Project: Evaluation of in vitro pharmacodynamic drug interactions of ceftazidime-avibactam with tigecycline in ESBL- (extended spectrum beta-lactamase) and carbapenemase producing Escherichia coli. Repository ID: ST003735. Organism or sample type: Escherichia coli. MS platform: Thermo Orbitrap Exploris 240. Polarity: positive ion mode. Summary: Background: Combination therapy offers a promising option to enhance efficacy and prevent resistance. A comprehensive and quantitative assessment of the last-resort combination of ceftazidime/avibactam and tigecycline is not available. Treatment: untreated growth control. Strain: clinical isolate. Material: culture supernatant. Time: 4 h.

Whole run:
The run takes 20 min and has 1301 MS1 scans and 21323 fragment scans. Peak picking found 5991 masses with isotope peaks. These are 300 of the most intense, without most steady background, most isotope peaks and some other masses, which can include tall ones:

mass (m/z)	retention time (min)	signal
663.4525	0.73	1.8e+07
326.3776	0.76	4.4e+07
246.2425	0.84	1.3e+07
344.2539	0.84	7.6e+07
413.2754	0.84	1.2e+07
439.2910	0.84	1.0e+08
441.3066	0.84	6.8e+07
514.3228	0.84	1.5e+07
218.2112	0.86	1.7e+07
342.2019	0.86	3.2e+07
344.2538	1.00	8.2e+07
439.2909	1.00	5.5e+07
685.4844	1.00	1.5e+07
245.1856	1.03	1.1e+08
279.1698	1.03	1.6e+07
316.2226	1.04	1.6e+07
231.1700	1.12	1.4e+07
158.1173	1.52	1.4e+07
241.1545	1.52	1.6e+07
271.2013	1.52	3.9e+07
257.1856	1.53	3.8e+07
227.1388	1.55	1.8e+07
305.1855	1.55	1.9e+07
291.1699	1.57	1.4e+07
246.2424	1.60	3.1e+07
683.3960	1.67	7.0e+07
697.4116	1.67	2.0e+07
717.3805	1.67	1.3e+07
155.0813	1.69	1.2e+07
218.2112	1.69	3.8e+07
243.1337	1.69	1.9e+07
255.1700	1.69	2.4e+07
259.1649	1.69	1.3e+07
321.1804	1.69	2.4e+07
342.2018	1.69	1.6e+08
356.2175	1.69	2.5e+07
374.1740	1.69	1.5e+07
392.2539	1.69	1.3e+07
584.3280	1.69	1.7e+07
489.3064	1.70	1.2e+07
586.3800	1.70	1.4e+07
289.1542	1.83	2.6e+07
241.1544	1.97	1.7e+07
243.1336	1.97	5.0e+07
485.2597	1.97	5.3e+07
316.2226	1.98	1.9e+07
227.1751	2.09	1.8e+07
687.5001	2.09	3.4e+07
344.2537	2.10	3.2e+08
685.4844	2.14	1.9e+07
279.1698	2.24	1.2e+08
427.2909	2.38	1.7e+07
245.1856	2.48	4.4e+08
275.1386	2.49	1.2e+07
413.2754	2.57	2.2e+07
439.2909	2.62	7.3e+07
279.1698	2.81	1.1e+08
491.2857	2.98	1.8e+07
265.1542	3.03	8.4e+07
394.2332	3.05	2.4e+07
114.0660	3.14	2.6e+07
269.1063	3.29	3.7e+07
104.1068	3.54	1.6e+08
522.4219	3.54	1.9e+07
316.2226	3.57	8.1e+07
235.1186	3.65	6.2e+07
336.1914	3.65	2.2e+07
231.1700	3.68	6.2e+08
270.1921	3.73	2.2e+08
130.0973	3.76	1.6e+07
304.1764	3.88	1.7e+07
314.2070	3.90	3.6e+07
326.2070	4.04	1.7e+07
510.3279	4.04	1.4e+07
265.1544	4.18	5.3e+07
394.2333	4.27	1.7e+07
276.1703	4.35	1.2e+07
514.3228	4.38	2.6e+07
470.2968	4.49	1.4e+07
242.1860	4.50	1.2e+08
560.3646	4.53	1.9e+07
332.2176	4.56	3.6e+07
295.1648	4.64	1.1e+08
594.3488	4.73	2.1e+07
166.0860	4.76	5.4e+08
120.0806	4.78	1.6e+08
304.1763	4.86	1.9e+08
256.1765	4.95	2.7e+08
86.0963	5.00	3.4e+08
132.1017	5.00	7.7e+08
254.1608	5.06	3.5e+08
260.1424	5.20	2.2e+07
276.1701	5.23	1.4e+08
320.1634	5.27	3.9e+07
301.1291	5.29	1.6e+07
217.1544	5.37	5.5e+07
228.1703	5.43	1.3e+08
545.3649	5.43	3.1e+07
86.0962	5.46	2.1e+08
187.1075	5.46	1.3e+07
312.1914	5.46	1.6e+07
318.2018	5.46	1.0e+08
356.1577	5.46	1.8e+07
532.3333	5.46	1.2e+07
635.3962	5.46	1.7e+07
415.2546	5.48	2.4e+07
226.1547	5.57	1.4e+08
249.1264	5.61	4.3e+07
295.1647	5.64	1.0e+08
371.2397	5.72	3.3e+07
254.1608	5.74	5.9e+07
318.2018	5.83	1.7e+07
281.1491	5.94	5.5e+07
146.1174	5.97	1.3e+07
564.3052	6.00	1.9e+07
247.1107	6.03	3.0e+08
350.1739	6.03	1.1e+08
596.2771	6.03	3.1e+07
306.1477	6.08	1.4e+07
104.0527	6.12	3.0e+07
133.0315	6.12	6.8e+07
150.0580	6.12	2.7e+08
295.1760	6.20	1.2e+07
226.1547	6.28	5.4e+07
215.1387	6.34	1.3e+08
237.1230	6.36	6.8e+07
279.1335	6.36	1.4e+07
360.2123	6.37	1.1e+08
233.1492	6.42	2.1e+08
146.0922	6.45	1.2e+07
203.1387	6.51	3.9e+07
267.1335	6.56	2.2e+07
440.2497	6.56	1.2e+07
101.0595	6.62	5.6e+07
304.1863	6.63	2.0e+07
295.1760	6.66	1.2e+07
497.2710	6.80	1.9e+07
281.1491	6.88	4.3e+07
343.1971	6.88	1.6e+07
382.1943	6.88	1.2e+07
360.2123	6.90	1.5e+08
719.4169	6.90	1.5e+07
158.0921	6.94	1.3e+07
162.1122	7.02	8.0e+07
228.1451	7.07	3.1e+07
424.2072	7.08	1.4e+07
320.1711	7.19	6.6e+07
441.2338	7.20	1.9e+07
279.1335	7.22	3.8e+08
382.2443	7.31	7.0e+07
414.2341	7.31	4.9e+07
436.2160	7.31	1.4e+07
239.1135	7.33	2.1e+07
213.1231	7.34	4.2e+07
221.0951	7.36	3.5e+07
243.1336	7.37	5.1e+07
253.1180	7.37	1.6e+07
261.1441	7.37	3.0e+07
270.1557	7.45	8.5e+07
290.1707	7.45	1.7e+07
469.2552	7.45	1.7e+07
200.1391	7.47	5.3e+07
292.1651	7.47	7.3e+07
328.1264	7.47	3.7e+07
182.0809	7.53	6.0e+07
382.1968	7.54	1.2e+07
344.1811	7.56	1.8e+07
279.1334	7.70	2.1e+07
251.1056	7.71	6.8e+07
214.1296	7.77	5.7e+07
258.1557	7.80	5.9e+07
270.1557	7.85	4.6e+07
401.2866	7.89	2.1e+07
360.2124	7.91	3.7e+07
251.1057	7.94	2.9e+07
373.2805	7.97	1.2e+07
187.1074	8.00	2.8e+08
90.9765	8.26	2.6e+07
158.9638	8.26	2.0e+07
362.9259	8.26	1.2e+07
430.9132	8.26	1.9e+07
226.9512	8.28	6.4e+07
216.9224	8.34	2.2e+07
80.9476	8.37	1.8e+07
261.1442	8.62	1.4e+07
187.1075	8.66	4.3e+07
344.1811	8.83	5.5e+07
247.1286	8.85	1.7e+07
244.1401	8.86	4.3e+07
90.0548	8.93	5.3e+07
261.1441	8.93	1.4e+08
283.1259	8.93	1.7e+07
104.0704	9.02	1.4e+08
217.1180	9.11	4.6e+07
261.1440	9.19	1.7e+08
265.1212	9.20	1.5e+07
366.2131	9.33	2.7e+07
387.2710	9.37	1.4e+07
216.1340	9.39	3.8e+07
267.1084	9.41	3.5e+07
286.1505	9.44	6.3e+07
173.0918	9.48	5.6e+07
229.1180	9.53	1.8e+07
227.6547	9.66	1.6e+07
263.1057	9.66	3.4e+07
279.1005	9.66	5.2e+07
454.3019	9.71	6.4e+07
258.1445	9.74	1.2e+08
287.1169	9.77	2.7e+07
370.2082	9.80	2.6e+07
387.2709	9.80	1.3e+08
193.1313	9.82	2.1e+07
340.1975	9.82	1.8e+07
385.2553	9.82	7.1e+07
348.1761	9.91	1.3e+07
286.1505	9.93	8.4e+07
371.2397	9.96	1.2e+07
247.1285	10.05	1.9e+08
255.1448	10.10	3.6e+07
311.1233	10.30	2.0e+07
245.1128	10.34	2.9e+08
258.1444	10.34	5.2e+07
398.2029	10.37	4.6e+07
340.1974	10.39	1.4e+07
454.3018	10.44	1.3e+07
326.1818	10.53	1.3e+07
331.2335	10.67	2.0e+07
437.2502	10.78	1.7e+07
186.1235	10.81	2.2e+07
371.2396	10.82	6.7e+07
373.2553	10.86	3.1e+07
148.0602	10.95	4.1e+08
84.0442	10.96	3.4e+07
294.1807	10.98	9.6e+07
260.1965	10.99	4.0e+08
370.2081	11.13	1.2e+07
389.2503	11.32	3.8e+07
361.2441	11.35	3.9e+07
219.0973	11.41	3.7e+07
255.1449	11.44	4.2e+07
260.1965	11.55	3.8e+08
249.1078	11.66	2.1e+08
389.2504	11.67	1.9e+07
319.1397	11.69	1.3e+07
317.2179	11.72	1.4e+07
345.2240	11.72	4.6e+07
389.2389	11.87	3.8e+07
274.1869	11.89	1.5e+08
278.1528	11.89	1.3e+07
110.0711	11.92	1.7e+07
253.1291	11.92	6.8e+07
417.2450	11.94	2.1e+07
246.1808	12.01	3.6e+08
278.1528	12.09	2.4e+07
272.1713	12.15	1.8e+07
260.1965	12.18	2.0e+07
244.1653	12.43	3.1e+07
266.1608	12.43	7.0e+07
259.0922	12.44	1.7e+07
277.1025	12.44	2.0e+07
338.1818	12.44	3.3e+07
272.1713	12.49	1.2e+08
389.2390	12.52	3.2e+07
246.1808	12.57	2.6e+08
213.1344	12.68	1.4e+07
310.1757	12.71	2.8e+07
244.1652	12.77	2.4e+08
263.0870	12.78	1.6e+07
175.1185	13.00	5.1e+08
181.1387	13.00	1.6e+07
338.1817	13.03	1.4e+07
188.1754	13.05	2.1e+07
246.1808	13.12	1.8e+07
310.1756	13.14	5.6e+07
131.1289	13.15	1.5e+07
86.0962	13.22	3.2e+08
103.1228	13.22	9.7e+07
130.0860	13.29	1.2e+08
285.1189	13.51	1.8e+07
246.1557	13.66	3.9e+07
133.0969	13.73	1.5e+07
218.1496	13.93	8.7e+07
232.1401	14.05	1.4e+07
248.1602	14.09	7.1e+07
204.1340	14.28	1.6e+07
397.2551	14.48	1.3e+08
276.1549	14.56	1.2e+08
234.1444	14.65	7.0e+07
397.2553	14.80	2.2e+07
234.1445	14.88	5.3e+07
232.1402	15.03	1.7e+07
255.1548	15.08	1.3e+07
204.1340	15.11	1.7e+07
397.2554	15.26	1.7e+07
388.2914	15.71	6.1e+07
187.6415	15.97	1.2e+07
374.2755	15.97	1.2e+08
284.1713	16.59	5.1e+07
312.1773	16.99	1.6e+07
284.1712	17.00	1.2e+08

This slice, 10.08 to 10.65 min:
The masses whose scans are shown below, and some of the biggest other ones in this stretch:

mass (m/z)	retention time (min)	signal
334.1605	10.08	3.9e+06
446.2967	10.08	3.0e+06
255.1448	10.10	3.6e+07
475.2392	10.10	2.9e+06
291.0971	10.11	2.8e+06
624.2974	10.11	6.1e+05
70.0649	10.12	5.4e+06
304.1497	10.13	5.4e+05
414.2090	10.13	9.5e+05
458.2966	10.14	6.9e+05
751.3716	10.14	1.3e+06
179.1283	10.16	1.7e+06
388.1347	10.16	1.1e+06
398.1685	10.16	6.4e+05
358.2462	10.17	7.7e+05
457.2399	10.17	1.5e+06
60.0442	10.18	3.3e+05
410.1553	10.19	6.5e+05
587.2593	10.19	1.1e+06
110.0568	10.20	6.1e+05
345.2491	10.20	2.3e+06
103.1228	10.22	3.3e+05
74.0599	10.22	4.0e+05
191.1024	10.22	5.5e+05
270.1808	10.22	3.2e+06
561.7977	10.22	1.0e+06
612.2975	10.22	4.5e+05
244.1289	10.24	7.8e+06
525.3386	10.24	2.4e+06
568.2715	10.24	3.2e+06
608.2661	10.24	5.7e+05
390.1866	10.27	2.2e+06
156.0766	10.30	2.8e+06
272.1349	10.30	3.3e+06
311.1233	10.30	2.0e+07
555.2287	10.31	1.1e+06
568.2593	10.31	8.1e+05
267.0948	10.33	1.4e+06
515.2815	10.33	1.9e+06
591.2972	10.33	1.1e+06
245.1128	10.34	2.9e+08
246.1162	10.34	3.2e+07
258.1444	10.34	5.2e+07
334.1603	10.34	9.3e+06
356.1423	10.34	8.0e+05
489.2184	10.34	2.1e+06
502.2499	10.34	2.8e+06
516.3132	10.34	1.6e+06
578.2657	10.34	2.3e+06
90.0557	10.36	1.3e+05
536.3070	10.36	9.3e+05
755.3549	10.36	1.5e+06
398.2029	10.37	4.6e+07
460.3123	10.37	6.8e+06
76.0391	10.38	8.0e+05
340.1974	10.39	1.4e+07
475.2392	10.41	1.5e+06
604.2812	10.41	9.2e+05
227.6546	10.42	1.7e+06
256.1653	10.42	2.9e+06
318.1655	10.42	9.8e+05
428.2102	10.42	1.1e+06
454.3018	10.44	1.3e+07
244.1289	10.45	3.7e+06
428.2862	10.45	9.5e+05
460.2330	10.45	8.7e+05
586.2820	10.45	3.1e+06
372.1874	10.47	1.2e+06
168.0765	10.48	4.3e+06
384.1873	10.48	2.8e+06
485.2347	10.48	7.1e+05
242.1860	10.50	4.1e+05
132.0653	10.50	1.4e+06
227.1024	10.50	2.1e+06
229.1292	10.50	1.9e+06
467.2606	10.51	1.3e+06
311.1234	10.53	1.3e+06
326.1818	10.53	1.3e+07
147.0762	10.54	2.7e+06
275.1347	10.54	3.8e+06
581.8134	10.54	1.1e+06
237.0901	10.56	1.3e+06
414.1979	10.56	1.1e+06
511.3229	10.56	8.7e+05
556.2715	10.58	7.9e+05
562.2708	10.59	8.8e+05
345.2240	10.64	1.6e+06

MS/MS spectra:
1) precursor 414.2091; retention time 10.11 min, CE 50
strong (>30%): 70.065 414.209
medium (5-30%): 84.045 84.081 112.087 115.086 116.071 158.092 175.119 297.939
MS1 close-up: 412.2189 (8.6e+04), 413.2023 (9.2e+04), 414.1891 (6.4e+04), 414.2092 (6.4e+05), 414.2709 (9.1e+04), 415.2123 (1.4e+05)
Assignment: Tentative composition C16H28N7O6+.
Structure candidates for C16H27N7O6 [M+H]+, most likely first: NC(=O)CCC(NC(=O)C1CCC(=O)N1)C(=O)NC(CCCN=C(N)N)C(=O)O: 0.41 | something else: 0.59
Peak assignments: 414.209: C16H28N7O6+ precursor | 175.119: C6H15N4O2+ | 158.092: C6H12N3O2+ | 116.071: C5H10NO2+ | 115.086: C5H11N2O+ | 112.087: C5H10N3+ | 84.081: C5H10N+ | 84.045: C4H6NO+ | 70.065: C4H8N+

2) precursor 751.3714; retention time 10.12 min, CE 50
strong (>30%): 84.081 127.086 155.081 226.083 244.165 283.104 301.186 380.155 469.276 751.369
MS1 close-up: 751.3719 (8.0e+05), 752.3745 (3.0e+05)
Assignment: Likely formula C32H50N10O11 ([M+H]+, ion C32H51N10O11+).
Peak assignments: 751.369: C32H51N10O11+ precursor | 301.186: C13H25N4O4+ | 283.104: C11H15N4O5+ | 244.165: C11H22N3O3+ | 155.081: C7H11N2O2+ | 127.086: C6H11N2O+ | 84.081: C5H10N+

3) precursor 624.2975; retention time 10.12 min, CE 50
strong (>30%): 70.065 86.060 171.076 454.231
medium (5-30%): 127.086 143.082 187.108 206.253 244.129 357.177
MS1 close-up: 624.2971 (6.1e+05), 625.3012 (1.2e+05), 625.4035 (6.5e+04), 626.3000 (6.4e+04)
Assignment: Likely formula C27H41N7O10 ([M+H]+, ion C27H42N7O10+).
Peak assignments: 357.177: C15H25N4O6+ | 187.108: C8H15N2O3+ | 171.076: C7H11N2O3+ | 143.082: C6H11N2O2+ | 127.086: C6H11N2O+ | 86.060: C4H8NO+ | 70.065: C4H8N+

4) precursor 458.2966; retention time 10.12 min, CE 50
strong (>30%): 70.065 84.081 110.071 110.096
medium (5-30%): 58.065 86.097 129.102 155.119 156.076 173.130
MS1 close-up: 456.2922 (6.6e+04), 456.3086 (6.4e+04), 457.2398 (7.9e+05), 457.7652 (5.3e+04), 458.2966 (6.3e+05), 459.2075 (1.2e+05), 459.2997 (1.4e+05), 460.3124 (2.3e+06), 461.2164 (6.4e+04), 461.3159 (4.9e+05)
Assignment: Candidate ion formulas, none certain: C21H40N5O6+ 0.53. Top candidate: [M+H]+ of C21H39N5O6. Assuming C21H40N5O6+: peaks explained: 156.076 C6H10N3O2+, 129.102 C6H13N2O+, 110.096 C7H12N+, 110.071 C5H8N3+, 86.097 C5H12N+, 84.081 C5H10N+, 70.065 C4H8N+, 58.065 C3H8N+. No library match.

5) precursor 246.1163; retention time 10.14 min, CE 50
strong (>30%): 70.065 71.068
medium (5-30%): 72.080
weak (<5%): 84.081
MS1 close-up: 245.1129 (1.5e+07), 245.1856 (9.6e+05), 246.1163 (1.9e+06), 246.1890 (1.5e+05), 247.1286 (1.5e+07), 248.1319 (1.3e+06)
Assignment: The ion is C10H17N2O5+. What was isolated is the M+1 isotope of that ion.

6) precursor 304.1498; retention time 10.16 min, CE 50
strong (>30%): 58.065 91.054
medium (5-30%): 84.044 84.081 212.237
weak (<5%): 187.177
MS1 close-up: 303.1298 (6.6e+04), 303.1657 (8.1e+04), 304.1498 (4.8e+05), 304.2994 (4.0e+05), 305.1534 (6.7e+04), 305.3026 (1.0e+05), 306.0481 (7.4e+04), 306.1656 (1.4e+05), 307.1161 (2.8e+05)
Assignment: Likely formula C12H21N3O6 ([M+H]+, ion C12H22N3O6+). This scan alone may not settle the call.
Peak assignments: 91.054: C7H7+ | 84.081: C5H10N+ | 84.044: C4H6NO+ | 58.065: C3H8N+

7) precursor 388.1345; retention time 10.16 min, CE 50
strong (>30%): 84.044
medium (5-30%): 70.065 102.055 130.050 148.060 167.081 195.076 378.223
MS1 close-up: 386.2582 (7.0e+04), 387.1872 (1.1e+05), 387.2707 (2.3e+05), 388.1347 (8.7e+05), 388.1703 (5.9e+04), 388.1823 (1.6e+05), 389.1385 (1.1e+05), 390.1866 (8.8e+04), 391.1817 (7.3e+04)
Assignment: Tentative composition C15H22N3O9+.
Peak assignments: 195.076: C9H11N2O3+ (C6H11NO6 lost) | 167.081: C8H11N2O2+ | 148.060: C5H10NO4+ | 130.050: C5H8NO3+ | 102.055: C4H8NO2+ | 84.044: C4H6NO+ | 70.065: C4H8N+

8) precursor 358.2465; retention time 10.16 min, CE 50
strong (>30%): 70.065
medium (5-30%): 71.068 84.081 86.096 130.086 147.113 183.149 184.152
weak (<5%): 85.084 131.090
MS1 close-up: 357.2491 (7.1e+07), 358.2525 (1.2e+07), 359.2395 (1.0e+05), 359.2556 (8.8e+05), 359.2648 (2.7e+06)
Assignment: By mass alone: 147.113 C6H15N2O2+, 130.086 C6H12NO2+, 86.096 C5H12N+, 84.081 C5H10N+, 70.065 C4H8N+. No formula scored well. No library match. The spectrum may be mixed.

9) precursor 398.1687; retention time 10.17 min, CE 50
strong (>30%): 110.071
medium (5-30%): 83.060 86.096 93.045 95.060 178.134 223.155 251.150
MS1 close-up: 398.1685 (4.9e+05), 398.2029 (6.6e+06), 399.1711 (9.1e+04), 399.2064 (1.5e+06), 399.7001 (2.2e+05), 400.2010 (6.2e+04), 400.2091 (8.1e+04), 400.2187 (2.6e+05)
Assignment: By mass alone: 110.071 C5H8N3+, 95.060 C5H7N2+, 93.045 C5H5N2+, 86.096 C5H12N+, 83.060 C4H7N2+. No formula scored well. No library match. The spectrum may be mixed.

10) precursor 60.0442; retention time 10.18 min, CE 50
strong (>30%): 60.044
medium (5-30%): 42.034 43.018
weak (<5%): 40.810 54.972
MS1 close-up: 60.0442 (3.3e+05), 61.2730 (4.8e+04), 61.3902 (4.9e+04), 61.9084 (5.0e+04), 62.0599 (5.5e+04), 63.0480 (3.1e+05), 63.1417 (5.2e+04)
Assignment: The ion is C2H6NO+. May be an in-source fragment.
Peak assignments: 60.044: C2H6NO+ precursor | 43.018: C2H3O+ (NH3 lost) | 42.034: C2H4N+ (H2O lost)

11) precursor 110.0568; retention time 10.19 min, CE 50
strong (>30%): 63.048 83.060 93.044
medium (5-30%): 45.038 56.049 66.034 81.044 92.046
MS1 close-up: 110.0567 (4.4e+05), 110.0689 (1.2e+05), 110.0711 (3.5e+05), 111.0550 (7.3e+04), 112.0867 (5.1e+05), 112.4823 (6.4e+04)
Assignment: By mass alone: 81.044 C4H5N2+, 66.034 C4H4N+, 56.049 C3H6N+. No formula scored well. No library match. The spectrum may be mixed.

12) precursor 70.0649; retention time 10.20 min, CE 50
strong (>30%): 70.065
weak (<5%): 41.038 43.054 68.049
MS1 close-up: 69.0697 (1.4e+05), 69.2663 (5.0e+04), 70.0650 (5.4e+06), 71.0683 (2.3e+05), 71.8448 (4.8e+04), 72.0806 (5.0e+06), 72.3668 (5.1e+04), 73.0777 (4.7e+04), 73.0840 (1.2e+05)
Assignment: The ion is C4H8N+.
Peak assignments: 70.065: C4H8N+ precursor | 43.054: C3H7+ (HCN lost) | 41.038: C3H5+ (CH3N lost)

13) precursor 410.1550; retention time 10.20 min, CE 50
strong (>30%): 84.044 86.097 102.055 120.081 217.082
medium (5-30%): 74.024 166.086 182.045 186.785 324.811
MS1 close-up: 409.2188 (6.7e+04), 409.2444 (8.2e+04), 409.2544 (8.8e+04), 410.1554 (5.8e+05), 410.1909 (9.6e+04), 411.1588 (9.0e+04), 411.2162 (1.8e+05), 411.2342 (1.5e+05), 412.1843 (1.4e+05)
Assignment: Likely formula C18H23N3O8 ([M+H]+, ion C18H24N3O8+).
Peak assignments: 217.082: C8H13N2O5+ (C10H11NO3 lost) | 182.045: C8H8NO4+ | 166.086: C9H12NO2+ | 120.081: C8H10N+ | 102.055: C4H8NO2+ | 86.097: C5H12N+ | 84.044: C4H6NO+ | 74.024: C2H4NO2+

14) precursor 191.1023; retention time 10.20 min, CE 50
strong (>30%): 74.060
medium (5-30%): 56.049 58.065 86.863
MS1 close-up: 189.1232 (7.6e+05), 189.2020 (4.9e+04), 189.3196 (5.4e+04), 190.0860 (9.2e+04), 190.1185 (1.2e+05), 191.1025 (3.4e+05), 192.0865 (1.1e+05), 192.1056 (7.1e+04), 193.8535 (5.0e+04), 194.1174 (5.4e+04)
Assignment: [M+H]+ of C7H14N2O4; a weak lead is H-thr-ala-oh, CC(NC(=O)C(N)C(C)O)C(=O)O or something close to it. Likely class: Carboxylic acids and derivatives.
Peak assignments: 74.060: C3H8NO+ (C4H7NO3 lost) | 58.065: C3H8N+ (C4H7NO4 lost) | 56.049: C3H6N+ (C4H9NO4 lost)

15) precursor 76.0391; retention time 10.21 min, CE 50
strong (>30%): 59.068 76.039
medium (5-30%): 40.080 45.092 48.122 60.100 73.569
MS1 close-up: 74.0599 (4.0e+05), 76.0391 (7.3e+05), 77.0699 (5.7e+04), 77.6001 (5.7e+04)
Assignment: Tentative composition C2H6NO2+. This scan alone may not settle the call. Some main peaks are unassigned, so the spectrum may be mixed.

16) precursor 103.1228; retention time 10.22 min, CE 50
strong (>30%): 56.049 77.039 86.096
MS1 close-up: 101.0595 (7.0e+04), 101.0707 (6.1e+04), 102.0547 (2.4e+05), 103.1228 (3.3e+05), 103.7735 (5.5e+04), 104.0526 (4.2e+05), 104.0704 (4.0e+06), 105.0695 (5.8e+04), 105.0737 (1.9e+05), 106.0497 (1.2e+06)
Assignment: [M+H]+ of C5H14N2, probably Cadaverine, NCCCCCN.
Structure candidates for C5H14N2 [M+H]+, most likely first: Cadaverine, NCCCCCN: 0.84 | something else: 0.16
Peak assignments: 86.096: C5H12N+ (NH3 lost) | 56.049: C3H6N+

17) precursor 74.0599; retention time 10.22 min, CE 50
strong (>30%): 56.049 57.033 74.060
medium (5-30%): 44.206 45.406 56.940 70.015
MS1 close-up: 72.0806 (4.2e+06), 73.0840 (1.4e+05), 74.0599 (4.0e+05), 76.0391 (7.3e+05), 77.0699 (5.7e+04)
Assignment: The ion is C3H8NO+. May be an in-source fragment.
Peak assignments: 74.060: C3H8NO+ precursor | 57.033: C3H5O+ (NH3 lost) | 56.049: C3H6N+ (H2O lost)

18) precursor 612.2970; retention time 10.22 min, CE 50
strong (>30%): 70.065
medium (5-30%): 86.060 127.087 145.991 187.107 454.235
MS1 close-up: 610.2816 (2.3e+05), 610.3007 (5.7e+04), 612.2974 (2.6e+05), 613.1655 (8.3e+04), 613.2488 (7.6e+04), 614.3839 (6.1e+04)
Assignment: Tentative composition C26H42N7O10+.
Peak assignments: 187.107: C8H15N2O3+ | 127.087: C6H11N2O+ | 86.060: C4H8NO+ | 70.065: C4H8N+

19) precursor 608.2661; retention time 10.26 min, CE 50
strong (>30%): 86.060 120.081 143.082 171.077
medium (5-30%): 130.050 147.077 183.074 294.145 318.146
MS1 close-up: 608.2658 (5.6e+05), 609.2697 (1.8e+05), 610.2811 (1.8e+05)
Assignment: The ion is C26H38N7O10+.
Peak assignments: 318.146: C17H16N7+ | 171.077: C7H11N2O3+ | 147.077: C5H11N2O3+ | 143.082: C6H11N2O2+ | 130.050: C5H8NO3+ | 120.081: C8H10N+ | 86.060: C4H8NO+

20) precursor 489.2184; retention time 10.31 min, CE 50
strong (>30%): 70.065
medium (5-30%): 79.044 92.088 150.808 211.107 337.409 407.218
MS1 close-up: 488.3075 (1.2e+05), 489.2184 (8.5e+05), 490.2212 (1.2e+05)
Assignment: Likely formula C10H16N2O5 ([2M+H]+, ion C20H33N4O10+). This ion alone may not settle the call.
Peak assignments: 211.107: C10H15N2O3+ | 70.065: C4H8N+

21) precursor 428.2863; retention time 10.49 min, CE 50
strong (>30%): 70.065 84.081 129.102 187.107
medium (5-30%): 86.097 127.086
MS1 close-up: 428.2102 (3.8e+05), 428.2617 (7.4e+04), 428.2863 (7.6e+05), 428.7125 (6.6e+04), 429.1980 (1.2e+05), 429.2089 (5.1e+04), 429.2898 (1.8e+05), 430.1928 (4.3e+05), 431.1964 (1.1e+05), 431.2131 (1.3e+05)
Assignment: Likely formula C20H37N5O5 ([M+H]+, ion C20H38N5O5+).
Peak assignments: 187.107: C8H15N2O3+ | 129.102: C6H13N2O+ | 127.086: C6H11N2O+ | 86.097: C5H12N+ | 84.081: C5H10N+ | 70.065: C4H8N+

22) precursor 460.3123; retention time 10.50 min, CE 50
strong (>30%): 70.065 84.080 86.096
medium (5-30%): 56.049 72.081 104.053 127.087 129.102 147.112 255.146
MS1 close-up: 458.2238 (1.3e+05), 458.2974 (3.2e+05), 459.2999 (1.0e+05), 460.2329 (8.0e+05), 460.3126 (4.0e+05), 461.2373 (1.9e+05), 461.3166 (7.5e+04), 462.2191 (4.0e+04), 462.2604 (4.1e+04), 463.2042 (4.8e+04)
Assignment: Likely formula C21H41N5O6 ([M+H]+, ion C21H42N5O6+). Likely class: Polypeptides.
Peak assignments: 147.112: C6H15N2O2+ | 129.102: C6H13N2O+ | 127.087: C6H11N2O+ | 86.096: C5H12N+ | 84.080: C5H10N+ | 72.081: C4H10N+ | 70.065: C4H8N+ | 56.049: C3H6N+

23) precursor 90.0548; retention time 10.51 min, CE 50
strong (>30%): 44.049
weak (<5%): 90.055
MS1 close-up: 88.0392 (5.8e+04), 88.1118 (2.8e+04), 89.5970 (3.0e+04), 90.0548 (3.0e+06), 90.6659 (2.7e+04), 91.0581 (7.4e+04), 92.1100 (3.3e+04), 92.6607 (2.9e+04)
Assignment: The ion is C3H8NO2+. May be an in-source fragment.
Peak assignments: 90.055: C3H8NO2+ precursor | 44.049: C2H6N+ (CH2O2 lost)

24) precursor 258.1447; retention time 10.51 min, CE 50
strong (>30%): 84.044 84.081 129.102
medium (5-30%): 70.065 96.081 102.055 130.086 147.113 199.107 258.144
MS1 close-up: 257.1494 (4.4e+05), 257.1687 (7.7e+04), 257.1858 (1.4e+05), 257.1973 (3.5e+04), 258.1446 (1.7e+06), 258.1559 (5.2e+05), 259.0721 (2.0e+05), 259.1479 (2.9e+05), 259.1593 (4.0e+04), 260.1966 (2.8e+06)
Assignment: The ion is C11H20N3O4+.
Peak assignments: 258.144: C11H20N3O4+ precursor | 199.107: C9H15N2O3+ (C2H5NO lost) | 147.113: C6H15N2O2+ (C5H5NO2 lost) | 130.086: C6H12NO2+ (C5H8N2O2 lost) | 129.102: C6H13N2O+ (C5H7NO3 lost) | 102.055: C4H8NO2+ (C7H12N2O2 lost) | 96.081: C6H10N+ (C5H10N2O4 lost) | 84.081: C5H10N+ (C6H10N2O4 lost) | 84.044: C4H6NO+ (C7H14N2O3 lost) | 70.065: C4H8N+ (C7H12N2O4 lost)

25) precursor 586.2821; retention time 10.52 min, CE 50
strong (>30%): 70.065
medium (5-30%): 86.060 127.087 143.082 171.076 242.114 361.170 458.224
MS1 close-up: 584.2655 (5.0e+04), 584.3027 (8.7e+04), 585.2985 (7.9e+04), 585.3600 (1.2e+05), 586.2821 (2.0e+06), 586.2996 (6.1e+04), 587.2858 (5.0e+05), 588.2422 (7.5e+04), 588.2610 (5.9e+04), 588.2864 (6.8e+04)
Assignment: Likely formula C24H39N7O10 ([M+H]+, ion C24H40N7O10+). Likely class: Polypeptides.
Peak assignments: 458.224: C19H32N5O8+ (C5H8N2O2 lost) | 171.076: C7H11N2O3+ | 143.082: C6H11N2O2+ | 127.087: C6H11N2O+ | 86.060: C4H8NO+ | 70.065: C4H8N+

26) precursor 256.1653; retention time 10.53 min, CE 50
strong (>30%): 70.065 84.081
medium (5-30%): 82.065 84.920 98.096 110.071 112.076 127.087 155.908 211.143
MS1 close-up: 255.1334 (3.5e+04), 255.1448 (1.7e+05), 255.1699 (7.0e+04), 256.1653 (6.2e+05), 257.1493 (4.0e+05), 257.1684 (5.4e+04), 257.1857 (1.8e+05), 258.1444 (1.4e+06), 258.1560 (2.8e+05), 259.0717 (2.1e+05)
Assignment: Tentative composition C12H22N3O3+.
Peak assignments: 211.143: C11H19N2O2+ (CH3NO lost) | 127.087: C6H11N2O+ (C6H11NO2 lost) | 112.076: C6H10NO+ (C6H12N2O2 lost) | 110.071: C5H8N3+ (C7H14O3 lost) | 98.096: C6H12N+ (C6H10N2O3 lost) | 84.081: C5H10N+ (C7H12N2O3 lost) | 82.065: C5H8N+ (C7H14N2O3 lost) | 70.065: C4H8N+ (C8H14N2O3 lost)

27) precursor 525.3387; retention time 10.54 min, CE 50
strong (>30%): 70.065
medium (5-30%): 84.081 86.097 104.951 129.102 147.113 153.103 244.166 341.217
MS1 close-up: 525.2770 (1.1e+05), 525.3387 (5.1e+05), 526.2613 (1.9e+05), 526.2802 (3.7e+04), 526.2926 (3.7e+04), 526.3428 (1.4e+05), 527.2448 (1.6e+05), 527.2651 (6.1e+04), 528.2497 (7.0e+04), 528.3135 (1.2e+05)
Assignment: Likely formula C25H44N6O6 ([M+H]+, ion C25H45N6O6+).
Structure candidates for C25H44N6O6 [M+H]+, most likely first: CCC(C)C(NC(=O)C(C)N)C(=O)N1CCCC1C(=O)N1CCCC1C(=O)NC(CCCCN)C(=O)O (in silico): 0.15 | CC(C)CC(NC(=O)C(C)N)C(=O)N1CCCC1C(=O)N1CCCC1C(=O)NC(CCCCN)C(=O)O (in silico): 0.09 | something else: 0.76
Peak assignments: 341.217: C16H29N4O4+ (C9H16N2O2 lost) | 244.166: C11H22N3O3+ | 147.113: C6H15N2O2+ | 129.102: C6H13N2O+ | 86.097: C5H12N+ | 84.081: C5H10N+ | 70.065: C4H8N+

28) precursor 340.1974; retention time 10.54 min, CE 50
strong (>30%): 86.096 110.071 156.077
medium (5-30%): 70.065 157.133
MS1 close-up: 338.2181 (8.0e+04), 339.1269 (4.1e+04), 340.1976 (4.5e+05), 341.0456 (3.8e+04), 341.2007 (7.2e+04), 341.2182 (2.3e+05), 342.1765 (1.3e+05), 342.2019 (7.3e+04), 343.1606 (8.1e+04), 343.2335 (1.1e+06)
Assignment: Likely formula C15H25N5O4 ([M+H]+, ion C15H26N5O4+).
Structure candidates for C15H25N5O4 [M+H]+, most likely first: CCC(C)C(NC(=O)C(C)N)C(=O)NC(Cc1cnc[nH]1)C(=O)O: 0.46 | CC(C)CC(NC(=O)C(C)N)C(=O)NC(Cc1cnc[nH]1)C(=O)O: 0.05 | something else: 0.49
Peak assignments: 157.133: C8H17N2O+ (C7H9N3O3 lost) | 156.077: C6H10N3O2+ (C9H16N2O2 lost) | 110.071: C5H8N3+ | 86.096: C5H12N+ | 70.065: C4H8N+

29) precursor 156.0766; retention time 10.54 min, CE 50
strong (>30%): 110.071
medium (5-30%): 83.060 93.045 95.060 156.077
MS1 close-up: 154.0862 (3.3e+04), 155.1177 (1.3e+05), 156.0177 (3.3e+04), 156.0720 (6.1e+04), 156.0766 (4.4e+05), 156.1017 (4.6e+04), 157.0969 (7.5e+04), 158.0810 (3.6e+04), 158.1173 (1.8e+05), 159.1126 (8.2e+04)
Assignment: [M+H]+ of histidine (C6H9N3O2); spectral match. OC(=O)C(N)Cc1cnc[nH]1.
Peak assignments: 156.077: C6H10N3O2+ precursor | 110.071: C5H8N3+ histidine immonium | 95.060: C5H7N2+ (CH3NO2 lost) | 93.045: C5H5N2+ (CH5NO2 lost) | 83.060: C4H7N2+ (C2H3NO2 lost)

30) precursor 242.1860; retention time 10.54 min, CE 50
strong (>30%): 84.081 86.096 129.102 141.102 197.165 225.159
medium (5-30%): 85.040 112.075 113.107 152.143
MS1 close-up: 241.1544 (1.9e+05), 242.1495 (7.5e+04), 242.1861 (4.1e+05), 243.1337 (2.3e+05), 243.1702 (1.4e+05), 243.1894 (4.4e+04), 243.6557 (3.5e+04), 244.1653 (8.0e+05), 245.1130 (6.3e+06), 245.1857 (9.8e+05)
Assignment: Likely formula C12H23N3O2 ([M+H]+, ion C12H24N3O2+).
Structure candidates for C12H23N3O2 [M+H]+, most likely first: 3-(4-aminobutyl)-6-(2-methylpropyl)piperazine-2,5-dione, CC(C)CC1NC(=O)C(CCCCN)NC1=O: 0.24 | 3-(4-aminobutyl)-6-[(2S)-butan-2-yl]piperazine-2,5-dione, CCC(C)C1NC(=O)C(CCCCN)NC1=O (in silico): 0.04 | something else: 0.72
Peak assignments: 225.159: C12H21N2O2+ (NH3 lost) | 197.165: C11H21N2O+ (CH3NO lost) | 152.143: C10H18N+ (C2H6N2O2 lost) | 141.102: C7H13N2O+ (C5H11NO lost) | 129.102: C6H13N2O+ (C6H11NO lost) | 113.107: C6H13N2+ (C6H11NO2 lost) | 112.075: C6H10NO+ (C6H14N2O lost) | 86.096: C5H12N+ (C7H12N2O2 lost) | 85.040: C3H5N2O+ (C9H19NO lost) | 84.081: C5H10N+ (C7H14N2O2 lost)

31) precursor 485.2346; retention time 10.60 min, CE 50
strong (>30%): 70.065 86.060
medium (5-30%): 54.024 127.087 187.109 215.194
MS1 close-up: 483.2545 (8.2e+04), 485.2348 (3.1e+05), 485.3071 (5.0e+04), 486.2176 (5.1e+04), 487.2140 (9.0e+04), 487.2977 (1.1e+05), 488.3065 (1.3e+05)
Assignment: Tentative composition C20H33N6O8+. This scan alone may not settle the call.
Peak assignments: 127.087: C6H11N2O+ | 86.060: C4H8NO+ | 70.065: C4H8N+

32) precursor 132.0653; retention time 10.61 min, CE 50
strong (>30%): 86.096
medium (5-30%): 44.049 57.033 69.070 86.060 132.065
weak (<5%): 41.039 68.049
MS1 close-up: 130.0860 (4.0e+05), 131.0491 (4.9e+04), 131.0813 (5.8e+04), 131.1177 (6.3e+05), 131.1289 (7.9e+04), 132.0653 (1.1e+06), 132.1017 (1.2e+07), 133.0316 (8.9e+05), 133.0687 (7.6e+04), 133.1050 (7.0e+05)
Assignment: The ion is C5H10NO3+. Some main peaks are unassigned, so the spectrum may be mixed. The spectrum may be mixed.

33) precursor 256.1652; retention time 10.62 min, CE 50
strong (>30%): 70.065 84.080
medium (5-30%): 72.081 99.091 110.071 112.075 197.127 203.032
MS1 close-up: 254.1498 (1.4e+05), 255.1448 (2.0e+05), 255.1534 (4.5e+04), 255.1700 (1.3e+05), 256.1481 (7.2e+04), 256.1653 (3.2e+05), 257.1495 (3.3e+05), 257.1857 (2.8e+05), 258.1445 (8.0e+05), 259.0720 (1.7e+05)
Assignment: Tentative composition C12H22N3O3+.
Structure candidates for C12H21N3O3 [M+H]+, most likely first: Pyrrolysine, CC1CC=NC1C(=O)NCCCCC(N)C(=O)O: 0.15 | NC(CCCCNC(=O)C1CCCC=N1)C(=O)O: 0.03 | something else: 0.82
Peak assignments: 112.075: C6H10NO+ (C6H12N2O2 lost) | 110.071: C5H8N3+ (C7H14O3 lost) | 99.091: C5H11N2+ (C7H11NO3 lost) | 84.080: C5H10N+ (C7H12N2O3 lost) | 72.081: C4H10N+ (C8H12N2O3 lost) | 70.065: C4H8N+ (C8H14N2O3 lost)

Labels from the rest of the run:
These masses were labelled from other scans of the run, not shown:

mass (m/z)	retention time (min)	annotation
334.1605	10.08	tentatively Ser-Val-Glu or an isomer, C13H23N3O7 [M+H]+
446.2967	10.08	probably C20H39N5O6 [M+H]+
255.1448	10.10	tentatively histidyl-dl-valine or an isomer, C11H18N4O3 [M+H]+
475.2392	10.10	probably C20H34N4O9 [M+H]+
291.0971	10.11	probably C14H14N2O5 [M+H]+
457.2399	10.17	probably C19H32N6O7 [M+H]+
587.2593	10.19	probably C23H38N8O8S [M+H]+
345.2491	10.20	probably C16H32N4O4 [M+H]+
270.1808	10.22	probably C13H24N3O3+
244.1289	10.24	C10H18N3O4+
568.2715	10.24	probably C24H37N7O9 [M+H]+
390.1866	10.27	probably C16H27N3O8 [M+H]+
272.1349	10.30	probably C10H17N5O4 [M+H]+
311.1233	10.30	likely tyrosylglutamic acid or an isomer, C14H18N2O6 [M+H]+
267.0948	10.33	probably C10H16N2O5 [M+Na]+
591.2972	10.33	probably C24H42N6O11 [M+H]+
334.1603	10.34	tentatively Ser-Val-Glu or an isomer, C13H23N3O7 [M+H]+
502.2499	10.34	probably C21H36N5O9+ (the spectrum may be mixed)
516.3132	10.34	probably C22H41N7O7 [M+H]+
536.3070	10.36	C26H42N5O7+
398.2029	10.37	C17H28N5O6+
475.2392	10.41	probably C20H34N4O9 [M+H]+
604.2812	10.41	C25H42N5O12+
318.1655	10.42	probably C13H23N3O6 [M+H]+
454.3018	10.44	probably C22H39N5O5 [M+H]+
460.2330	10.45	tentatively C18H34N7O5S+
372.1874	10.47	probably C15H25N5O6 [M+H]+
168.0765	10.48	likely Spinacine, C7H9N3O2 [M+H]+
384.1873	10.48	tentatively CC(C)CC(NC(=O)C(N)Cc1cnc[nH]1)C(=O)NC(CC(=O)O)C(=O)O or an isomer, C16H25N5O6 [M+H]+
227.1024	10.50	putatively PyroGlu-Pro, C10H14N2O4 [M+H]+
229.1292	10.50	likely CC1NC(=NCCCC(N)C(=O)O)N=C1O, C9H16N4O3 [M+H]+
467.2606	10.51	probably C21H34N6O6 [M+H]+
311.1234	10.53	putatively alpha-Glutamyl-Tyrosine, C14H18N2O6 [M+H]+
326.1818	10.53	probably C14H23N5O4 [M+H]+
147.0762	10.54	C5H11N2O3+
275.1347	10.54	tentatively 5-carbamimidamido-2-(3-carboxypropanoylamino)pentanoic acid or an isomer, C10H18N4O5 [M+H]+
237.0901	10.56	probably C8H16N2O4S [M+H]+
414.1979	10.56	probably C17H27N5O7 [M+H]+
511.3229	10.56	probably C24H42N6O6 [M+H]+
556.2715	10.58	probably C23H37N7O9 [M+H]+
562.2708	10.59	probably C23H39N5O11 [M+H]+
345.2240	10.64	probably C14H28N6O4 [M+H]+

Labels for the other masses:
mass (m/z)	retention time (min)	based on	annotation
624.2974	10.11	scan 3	probably C27H41N7O10 [M+H]+
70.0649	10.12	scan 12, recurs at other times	C4H8N+ (perhaps background, or a peak's tail)
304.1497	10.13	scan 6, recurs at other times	probably C12H21N3O6 [M+H]+ (perhaps background, or a peak's tail)
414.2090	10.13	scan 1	tentatively C16H28N7O6+
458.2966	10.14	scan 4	unlabelled
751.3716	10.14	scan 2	probably C32H50N10O11 [M+H]+
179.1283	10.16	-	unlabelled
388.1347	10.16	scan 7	tentatively C15H22N3O9+
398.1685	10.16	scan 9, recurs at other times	unlabelled (perhaps background, or a peak's tail)
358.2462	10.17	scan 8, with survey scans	probably an isotope peak of 357.2491
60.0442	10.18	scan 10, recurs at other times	C2H6NO+ (perhaps background, or a peak's tail)
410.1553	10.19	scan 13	probably C18H23N3O8 [M+H]+
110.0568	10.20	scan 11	unlabelled
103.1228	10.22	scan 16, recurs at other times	likely Cadaverine, C5H14N2 [M+H]+ (perhaps background, or a peak's tail)
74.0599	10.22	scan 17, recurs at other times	C3H8NO+ (perhaps background, or a peak's tail)
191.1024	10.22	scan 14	tentatively H-thr-ala-oh or an isomer, C7H14N2O4 [M+H]+
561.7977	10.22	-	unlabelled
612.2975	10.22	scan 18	tentatively C26H42N7O10+
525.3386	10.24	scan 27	probably C25H44N6O6 [M+H]+
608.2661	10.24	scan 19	C26H38N7O10+
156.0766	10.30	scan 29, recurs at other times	putatively histidine, C6H9N3O2 [M+H]+ (perhaps background, or a peak's tail)
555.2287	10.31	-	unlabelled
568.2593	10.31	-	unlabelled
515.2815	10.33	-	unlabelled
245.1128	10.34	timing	probably [M+H]+ of the molecule that gives 267.0948 (C10H16N2O5)
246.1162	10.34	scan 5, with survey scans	probably an isotope peak of 245.1128
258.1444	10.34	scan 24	C11H20N3O4+
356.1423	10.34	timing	probably [M+Na]+ of the molecule that gives 334.1603 (tentatively Ser-Val-Glu or an isomer)
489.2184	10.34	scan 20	probably C10H16N2O5 [2M+H]+
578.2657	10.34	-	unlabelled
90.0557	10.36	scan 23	C3H8NO2+
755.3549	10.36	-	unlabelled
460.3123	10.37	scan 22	probably C21H41N5O6 [M+H]+
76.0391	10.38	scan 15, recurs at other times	tentatively C2H6NO2+ (the spectrum may be mixed) (perhaps background, or a peak's tail)
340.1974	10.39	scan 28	probably C15H25N5O4 [M+H]+
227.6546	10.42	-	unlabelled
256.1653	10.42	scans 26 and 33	tentatively C12H22N3O3+
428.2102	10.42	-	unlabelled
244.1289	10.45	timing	probably [M+NH4]+ of the molecule that gives 227.1024 (putatively PyroGlu-Pro)
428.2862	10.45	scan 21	probably C20H37N5O5 [M+H]+
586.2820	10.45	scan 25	probably C24H39N7O10 [M+H]+
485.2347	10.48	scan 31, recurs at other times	tentatively C20H33N6O8+ (perhaps background, or a peak's tail)
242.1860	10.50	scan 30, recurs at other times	probably C12H23N3O2 [M+H]+ (perhaps background, or a peak's tail)
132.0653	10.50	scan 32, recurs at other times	probably C5H10NO3+ (the spectrum may be mixed) (perhaps background, or a peak's tail)
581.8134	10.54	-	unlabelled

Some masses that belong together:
- At 10.33 min, 2 masses probably come from one molecule, C10H16N2O5: 267.0948 [M+Na]+ and 245.1128 [M+H]+.
- At 10.34 min, 2 masses probably come from one molecule, tentatively Ser-Val-Glu or an isomer (C13H23N3O7): 334.1603 [M+H]+ and 356.1423 [M+Na]+.
- At 10.50 min, 2 masses probably come from one molecule, putatively PyroGlu-Pro (C10H14N2O4): 227.1024 [M+H]+ and 244.1289 [M+NH4]+.